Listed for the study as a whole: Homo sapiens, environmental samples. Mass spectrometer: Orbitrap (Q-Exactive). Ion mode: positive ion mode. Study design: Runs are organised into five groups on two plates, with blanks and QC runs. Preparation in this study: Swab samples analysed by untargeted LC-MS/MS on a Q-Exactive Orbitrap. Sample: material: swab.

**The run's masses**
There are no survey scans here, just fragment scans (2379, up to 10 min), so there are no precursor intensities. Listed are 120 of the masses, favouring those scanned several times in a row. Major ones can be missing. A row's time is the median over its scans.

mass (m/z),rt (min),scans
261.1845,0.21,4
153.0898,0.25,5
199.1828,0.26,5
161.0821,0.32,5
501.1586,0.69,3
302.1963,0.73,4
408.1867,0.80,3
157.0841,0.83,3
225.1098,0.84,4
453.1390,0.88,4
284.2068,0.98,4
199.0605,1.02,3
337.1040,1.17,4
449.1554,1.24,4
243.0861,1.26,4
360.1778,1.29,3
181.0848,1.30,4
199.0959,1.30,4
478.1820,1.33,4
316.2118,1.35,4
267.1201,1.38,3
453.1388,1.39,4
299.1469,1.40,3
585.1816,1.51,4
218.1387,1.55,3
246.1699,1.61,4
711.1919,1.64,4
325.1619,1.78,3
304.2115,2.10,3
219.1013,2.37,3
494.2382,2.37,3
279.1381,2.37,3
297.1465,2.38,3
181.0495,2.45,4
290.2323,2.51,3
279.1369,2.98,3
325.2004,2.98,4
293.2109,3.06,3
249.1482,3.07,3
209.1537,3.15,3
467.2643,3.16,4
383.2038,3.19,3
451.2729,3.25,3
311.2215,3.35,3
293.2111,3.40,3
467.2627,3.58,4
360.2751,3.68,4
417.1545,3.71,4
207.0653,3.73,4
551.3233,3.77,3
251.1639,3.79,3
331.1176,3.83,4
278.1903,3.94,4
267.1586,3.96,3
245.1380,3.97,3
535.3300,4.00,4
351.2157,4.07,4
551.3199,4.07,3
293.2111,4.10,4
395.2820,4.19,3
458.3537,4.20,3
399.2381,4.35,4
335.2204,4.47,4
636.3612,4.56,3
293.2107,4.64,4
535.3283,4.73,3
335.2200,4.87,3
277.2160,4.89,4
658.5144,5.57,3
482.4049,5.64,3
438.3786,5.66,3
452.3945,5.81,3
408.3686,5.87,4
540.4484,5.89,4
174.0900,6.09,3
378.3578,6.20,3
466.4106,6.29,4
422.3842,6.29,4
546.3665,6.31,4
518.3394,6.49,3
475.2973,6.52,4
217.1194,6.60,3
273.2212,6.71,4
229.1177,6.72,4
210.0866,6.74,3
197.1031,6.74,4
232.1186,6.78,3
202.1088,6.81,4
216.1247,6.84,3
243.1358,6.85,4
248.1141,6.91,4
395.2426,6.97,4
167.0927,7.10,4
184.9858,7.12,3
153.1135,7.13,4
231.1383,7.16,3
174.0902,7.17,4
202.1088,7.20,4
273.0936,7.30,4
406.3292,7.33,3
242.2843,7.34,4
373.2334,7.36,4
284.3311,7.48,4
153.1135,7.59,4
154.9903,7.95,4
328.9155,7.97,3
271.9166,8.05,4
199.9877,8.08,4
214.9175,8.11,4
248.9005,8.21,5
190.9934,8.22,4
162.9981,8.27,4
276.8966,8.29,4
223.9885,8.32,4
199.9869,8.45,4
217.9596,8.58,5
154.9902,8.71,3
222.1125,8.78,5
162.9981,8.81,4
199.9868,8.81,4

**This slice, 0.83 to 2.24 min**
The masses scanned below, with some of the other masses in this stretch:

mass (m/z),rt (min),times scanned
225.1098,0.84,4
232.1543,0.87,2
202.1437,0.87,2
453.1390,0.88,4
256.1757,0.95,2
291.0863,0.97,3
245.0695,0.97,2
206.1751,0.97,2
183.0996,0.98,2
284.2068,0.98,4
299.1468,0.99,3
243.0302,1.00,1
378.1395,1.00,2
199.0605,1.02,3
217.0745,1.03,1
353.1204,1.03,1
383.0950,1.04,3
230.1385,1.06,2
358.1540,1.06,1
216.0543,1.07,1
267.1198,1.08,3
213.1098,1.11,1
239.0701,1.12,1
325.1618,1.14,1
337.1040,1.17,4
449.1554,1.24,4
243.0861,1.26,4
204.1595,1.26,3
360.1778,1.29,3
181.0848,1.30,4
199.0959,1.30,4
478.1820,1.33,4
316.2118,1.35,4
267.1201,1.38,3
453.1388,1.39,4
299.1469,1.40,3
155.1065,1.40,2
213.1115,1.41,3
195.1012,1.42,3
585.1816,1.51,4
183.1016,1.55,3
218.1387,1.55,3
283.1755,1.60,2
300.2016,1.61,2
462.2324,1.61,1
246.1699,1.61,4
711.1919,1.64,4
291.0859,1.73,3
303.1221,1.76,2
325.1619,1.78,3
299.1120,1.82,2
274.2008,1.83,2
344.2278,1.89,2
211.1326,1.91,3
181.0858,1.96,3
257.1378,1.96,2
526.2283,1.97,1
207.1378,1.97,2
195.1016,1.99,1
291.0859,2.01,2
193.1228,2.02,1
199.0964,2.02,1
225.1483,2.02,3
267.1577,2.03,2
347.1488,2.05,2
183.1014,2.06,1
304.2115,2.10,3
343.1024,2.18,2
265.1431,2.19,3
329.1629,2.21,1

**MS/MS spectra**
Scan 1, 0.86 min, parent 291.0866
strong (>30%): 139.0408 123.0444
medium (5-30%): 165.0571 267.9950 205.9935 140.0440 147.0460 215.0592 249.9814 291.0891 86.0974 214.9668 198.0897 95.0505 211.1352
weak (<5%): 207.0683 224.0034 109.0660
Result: Composition C15H15O6+; not identified further. A better scan would help confirm this. Much of the strong signal is not assigned to this ion.

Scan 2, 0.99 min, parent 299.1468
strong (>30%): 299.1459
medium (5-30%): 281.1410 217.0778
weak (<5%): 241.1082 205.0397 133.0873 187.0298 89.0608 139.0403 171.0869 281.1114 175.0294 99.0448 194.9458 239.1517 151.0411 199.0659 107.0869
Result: Tentative composition C13H24NaO6+. A better scan would help confirm this.

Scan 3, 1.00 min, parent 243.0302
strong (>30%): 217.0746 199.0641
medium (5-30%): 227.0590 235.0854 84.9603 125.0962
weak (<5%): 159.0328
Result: Likely iron adduct ion: FeC7H13N3O3+.

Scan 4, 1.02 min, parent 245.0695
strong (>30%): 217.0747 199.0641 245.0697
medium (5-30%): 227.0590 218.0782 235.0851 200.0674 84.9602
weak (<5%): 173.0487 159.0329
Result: Reads as metal adduct ion.

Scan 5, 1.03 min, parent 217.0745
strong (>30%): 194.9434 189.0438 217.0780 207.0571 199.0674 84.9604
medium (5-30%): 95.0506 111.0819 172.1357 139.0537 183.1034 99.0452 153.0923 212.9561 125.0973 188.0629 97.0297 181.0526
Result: Precursor loses C2H4 to 189.0438.

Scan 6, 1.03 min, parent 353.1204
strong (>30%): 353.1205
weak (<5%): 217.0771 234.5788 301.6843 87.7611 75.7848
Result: Tentative composition C15H22NaO8+. A better scan would help confirm this.

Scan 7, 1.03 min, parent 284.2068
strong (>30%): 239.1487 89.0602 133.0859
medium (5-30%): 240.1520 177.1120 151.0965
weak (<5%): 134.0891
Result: Precursor loses C2H7N to 239.1487. Fragments: 239.1487 C10H23O6+, 151.0965 C6H15O4+, 133.0859 C6H13O3+, 89.0602 C4H9O2+. Tentatively 3,6,9,12,15-Pentaoxaheptadecan-1-ol, CCOCCOCCOCCOCCOCCO (C12H26O6, [M+NH4]+). Likely class: Organooxygen compounds.
Structure candidates for C12H26O6 [M+NH4]+, most likely first: 3,6,9,12,15-Pentaoxaheptadecan-1-ol, CCOCCOCCOCCOCCOCCO, p=55%; something else, p=45%

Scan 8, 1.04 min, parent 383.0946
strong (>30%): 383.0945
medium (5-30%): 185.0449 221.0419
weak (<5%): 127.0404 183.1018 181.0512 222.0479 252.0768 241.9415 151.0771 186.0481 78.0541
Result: Precursor loses C6H10O5 to 221.0419. Assigned ions: 221.0419 C9H10NaO5+, 185.0449 C8H9O5+, 183.1018 C10H15O3+. C15H20NaO10+; most likely C15H20O10 as [M+Na]+. No structure assigned.
Structure candidates for C15H20O10 [M+Na]+, most likely first: Benzoic acid + 1O, 2MeO, O-Hex, COc1cc(C(=O)OC2OC(CO)C(O)C(O)C2O)cc(OC)c1O, p=11%; Glucosyringic acid, COc1cc(C(=O)O)cc(OC)c1OC1OC(CO)C(O)C(O)C1O, p=10%; COc1cc(C(=O)OC2OC(CO)C(O)C(O)C2O)cc(O)c1OC, p=5%; something else, p=74%

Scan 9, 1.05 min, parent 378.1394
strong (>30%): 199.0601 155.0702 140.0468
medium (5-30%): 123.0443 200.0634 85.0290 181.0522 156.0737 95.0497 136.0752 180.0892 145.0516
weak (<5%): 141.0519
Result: Comes out with scan 8, and together they fit one molecule, C15H20O10, as [M+Na]+ there and [M+NH4]+ here. Assigned ions: 199.0601 C9H11O5+, 155.0702 C8H11O3+, 123.0443 C7H7O2+, 95.0497 C6H7O+, 85.0290 C4H5O2+. [M+NH4]+ of C15H20O10: Glucosyringic acid, COc1cc(C(=O)O)cc(OC)c1OC1OC(CO)C(O)C(O)C1O, or an isomer much like it. Likely class: Tannins.
Structure candidates for C15H20O10 [M+NH4]+, most likely first: Glucosyringic acid, COc1cc(C(=O)O)cc(OC)c1OC1OC(CO)C(O)C(O)C1O, p=40%; Benzoic acid + 1O, 2MeO, O-Hex, COc1cc(C(=O)OC2OC(CO)C(O)C(O)C2O)cc(OC)c1O, p=12%; something else, p=48%

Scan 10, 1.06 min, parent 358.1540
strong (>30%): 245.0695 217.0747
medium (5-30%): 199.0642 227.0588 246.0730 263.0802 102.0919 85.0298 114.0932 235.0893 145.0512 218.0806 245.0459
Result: By mass alone: 145.0512 C7H5N4+, 102.0919 C5H12NO+.

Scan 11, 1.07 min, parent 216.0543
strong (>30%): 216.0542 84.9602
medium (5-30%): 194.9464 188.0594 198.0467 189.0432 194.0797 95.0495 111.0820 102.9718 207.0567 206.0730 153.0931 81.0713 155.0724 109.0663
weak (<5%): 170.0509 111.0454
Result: Precursor loses HCN to 189.0432, CO to 188.0594. By mass alone: 95.0495 C6H7O+.

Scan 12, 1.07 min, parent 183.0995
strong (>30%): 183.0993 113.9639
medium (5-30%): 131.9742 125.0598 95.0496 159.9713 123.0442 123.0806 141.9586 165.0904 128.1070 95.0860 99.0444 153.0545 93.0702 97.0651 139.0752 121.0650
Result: Precursor loses H2O to 165.0904. By mass alone: 125.0598 C7H9O2+, 123.0442 C7H7O2+.

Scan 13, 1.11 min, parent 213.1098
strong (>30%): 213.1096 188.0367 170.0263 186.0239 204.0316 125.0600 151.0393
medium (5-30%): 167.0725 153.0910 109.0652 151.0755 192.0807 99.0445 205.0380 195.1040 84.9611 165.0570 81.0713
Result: Assigned product ions: 153.0910 C9H13O2+, 125.0600 C7H9O2+, 109.0652 C7H9O+, 99.0445 C5H7O2+. Tentative composition C9H18NaO4+. Much of the strong signal is not assigned to this ion.

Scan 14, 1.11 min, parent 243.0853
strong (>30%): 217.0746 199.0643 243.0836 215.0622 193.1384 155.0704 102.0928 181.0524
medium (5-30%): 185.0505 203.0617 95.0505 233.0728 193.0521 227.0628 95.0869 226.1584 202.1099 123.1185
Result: By mass alone: 155.0704 C8H11O3+.

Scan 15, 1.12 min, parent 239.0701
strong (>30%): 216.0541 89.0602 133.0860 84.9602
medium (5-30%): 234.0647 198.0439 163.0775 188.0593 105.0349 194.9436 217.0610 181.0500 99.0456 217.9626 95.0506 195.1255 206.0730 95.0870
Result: Likely calcium adduct ion: CaC9H15N2O3+.

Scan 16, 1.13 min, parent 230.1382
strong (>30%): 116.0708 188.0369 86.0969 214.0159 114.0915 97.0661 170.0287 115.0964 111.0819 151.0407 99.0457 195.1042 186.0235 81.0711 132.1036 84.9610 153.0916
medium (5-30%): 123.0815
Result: Tentative composition C11H20NO4+.

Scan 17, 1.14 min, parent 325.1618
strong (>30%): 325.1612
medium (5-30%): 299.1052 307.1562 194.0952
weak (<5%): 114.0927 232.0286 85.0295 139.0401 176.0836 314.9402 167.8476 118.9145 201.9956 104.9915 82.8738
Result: Tentative composition C15H26NaO6+. A better scan would help confirm this.

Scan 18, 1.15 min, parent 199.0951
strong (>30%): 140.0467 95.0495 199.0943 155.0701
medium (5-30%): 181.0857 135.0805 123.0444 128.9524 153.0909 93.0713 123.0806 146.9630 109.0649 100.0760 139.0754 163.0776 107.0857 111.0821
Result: Precursor loses H2O to 181.0857, CH2O2 to 153.0909, C2H4O2 to 139.0754. By mass alone: 123.0444 C7H7O2+, 109.0649 C7H9O+, 107.0857 C8H11+, 95.0495 C6H7O+.

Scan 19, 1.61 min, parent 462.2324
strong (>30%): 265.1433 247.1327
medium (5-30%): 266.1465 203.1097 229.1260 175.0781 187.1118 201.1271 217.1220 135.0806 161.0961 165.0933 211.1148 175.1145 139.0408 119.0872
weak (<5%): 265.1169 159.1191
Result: C21H36NO10+; most likely C21H32O10 as [M+NH4]+. No structure assigned. A better scan would help confirm this.
Structure candidates for C21H32O10 [M+NH4]+, most likely first: dihydrophaseic acid 4-O-glucoside, CC(C=CC1(O)C2(C)COC1(C)CC(OC1OC(CO)C(O)C(O)C1O)C2)=CC(=O)O, p=36%; CC1C2(OC3OC(CO)C(O)C(O)C3O)CC34CC(=O)OC3(CC(O)C4C)C1(C)CO2, p=9%; something else, p=55%

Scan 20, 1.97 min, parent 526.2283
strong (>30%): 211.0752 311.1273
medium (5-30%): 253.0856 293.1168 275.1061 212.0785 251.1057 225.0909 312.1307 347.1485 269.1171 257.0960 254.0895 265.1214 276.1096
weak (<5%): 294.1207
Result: Peaks explained: 347.1485 C19H23O6+, 253.0856 C16H13O3+, 225.0909 C15H13O2+, 211.0752 C14H11O2+. C25H36NO11+; most likely C25H32O11 as [M+NH4]+. No structure assigned. Likely class: Diarylheptanoids.

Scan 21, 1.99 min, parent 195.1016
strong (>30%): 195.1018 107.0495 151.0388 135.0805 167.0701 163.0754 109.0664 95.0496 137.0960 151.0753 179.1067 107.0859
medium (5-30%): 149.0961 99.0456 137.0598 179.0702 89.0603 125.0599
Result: Composition C11H15O3+; not identified further.

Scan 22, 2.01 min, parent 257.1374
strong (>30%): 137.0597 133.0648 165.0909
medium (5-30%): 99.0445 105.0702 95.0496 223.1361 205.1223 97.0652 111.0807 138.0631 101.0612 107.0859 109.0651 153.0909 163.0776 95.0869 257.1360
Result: Peaks explained: 165.0909 C10H13O2+, 137.0597 C8H9O2+, 133.0648 C9H9O+, 105.0702 C8H9+, 99.0445 C5H7O2+, 95.0496 C6H7O+. C13H21O5+; most likely C13H20O5 as [M+H]+. No structure assigned.
Structure candidates for C13H20O5 [M+H]+, most likely first: 2-[4-(3-Hydroxypropyl)-2-methoxyphenoxy]-1,3-propanediol, COc1cc(CCCO)ccc1OC(CO)CO, p=18%; something else, p=82%

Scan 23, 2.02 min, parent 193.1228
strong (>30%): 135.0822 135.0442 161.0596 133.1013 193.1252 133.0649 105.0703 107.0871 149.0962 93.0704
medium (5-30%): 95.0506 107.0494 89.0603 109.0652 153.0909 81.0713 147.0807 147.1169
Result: Precursor loses CH2O2 to 147.1169, C2H6O to 147.0807, C2H4O2 to 133.1013. By mass alone: 149.0962 C10H13O+, 133.1013 C10H13+, 107.0494 C7H7O+, 105.0703 C8H9+, 93.0704 C7H9+.

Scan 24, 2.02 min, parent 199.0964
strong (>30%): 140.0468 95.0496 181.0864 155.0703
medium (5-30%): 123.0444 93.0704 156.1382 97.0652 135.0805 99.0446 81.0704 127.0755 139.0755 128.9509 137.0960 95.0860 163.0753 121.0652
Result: Precursor loses H2O to 181.0864, 2 H2O to 163.0753, C2H4O2 to 139.0755. Composition C10H15O4+; not identified further. A better scan would help confirm this.

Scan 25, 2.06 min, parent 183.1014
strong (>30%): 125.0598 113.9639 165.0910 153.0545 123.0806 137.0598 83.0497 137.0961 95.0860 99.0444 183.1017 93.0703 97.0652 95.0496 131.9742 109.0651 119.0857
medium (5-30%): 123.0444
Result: Precursor loses H2O to 165.0910, CH2O2 to 137.0961, C2H6O to 137.0598, CH2O2 + H2O to 119.0857. Fragments: 165.0910 C10H13O2+, 153.0545 C8H9O3+, 137.0961 C9H13O+, 137.0598 C8H9O2+, 125.0598 C7H9O2+, 83.0497 C5H7O+. C10H15O3+; most likely C10H14O3 as [M+H]+. No structure assigned.

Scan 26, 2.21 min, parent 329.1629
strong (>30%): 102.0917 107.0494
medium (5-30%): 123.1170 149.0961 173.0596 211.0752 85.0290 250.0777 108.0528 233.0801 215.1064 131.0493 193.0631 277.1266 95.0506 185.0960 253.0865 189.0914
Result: By mass alone: 149.0961 C10H13O+, 123.1170 C9H15+, 107.0494 C7H7O+, 102.0917 C5H12NO+, 85.0290 C4H5O2+.

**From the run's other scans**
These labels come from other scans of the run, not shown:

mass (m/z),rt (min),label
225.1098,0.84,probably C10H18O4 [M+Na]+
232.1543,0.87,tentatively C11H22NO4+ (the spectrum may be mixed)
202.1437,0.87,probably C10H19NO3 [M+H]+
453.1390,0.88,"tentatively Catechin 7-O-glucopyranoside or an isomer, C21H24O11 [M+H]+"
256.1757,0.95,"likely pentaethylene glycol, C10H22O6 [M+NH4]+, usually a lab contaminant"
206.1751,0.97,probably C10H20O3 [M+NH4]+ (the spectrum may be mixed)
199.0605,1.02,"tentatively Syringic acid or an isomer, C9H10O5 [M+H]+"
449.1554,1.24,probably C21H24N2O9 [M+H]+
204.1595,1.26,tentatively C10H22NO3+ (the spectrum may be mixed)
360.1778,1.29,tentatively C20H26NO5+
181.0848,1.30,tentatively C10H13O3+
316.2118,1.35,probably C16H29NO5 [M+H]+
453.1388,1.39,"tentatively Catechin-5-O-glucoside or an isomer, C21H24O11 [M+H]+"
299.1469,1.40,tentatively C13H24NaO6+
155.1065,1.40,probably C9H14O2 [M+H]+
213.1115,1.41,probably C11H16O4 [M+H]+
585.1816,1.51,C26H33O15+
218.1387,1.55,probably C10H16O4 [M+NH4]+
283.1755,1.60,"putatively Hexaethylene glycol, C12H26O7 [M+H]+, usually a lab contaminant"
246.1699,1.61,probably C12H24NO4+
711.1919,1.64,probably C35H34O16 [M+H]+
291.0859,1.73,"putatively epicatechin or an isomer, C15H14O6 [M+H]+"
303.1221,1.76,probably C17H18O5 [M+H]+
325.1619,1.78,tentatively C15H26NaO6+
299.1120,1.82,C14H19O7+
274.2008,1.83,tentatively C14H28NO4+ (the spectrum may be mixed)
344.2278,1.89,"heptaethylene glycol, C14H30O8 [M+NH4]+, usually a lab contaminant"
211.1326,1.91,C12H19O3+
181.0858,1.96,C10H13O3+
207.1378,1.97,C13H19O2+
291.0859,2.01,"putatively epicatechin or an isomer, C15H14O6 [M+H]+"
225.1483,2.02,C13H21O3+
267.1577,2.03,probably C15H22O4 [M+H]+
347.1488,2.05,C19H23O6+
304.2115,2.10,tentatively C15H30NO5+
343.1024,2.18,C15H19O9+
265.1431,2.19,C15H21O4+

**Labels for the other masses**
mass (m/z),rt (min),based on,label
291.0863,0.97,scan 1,probably C15H15O6+ (the spectrum may be mixed)
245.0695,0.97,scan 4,probably a metal adduct ion
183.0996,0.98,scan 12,unknown
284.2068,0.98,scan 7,"tentatively 3,6,9,12,15-Pentaoxaheptadecan-1-ol, C12H26O6 [M+NH4]+, usually a lab contaminant"
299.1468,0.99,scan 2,tentatively C13H24NaO6+
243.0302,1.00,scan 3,probably an iron adduct ion
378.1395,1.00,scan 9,"Glucosyringic acid or an isomer, C15H20O10 [M+NH4]+"
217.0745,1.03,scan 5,unknown
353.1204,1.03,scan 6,tentatively C15H22NaO8+
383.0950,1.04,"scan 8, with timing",probably [M+Na]+ of the molecule that gives 378.1395 (Glucosyringic acid or an isomer)
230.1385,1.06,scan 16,tentatively C11H20NO4+
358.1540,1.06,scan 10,unknown
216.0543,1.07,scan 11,unknown
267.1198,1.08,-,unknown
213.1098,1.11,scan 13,tentatively C9H18NaO4+ (the spectrum may be mixed)
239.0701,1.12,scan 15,probably a calcium adduct ion
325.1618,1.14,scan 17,tentatively C15H26NaO6+
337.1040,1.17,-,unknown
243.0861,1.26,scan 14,unknown
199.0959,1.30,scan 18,unknown
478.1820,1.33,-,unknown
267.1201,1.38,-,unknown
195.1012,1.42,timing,probably [M+H-H2O]+ of the molecule that gives 213.1115 (C11H16O4)
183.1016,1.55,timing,probably [M+H-H2O]+ of the molecule that gives 218.1387 (C10H16O4)
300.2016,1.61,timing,"probably [M+NH4]+ of the molecule that gives 283.1755 (putatively Hexaethylene glycol), usually a lab contaminant"
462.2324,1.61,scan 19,probably C21H32O10 [M+NH4]+
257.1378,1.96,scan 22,probably C13H20O5 [M+H]+
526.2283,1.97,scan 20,probably C25H32O11 [M+NH4]+
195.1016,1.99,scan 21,C11H15O3+
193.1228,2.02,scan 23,unknown
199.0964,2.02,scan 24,probably C10H15O4+
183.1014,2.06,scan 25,probably C10H14O3 [M+H]+
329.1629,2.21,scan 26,unknown

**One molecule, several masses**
- At 1.00 min, 2 masses probably come from one molecule, Glucosyringic acid or an isomer (C15H20O10): 378.1395 [M+NH4]+ and 383.0950 [M+Na]+.
- At 1.41 min, 2 masses probably come from one molecule, C11H16O4: 213.1115 [M+H]+ and 195.1012 [M+H-H2O]+.
- At 1.55 min, 2 masses probably come from one molecule, C10H16O4: 218.1387 [M+NH4]+ and 183.1016 [M+H-H2O]+.
- At 1.60 min, 2 masses probably come from one molecule, putatively Hexaethylene glycol (C12H26O7), usually a lab contaminant: 283.1755 [M+H]+ and 300.2016 [M+NH4]+.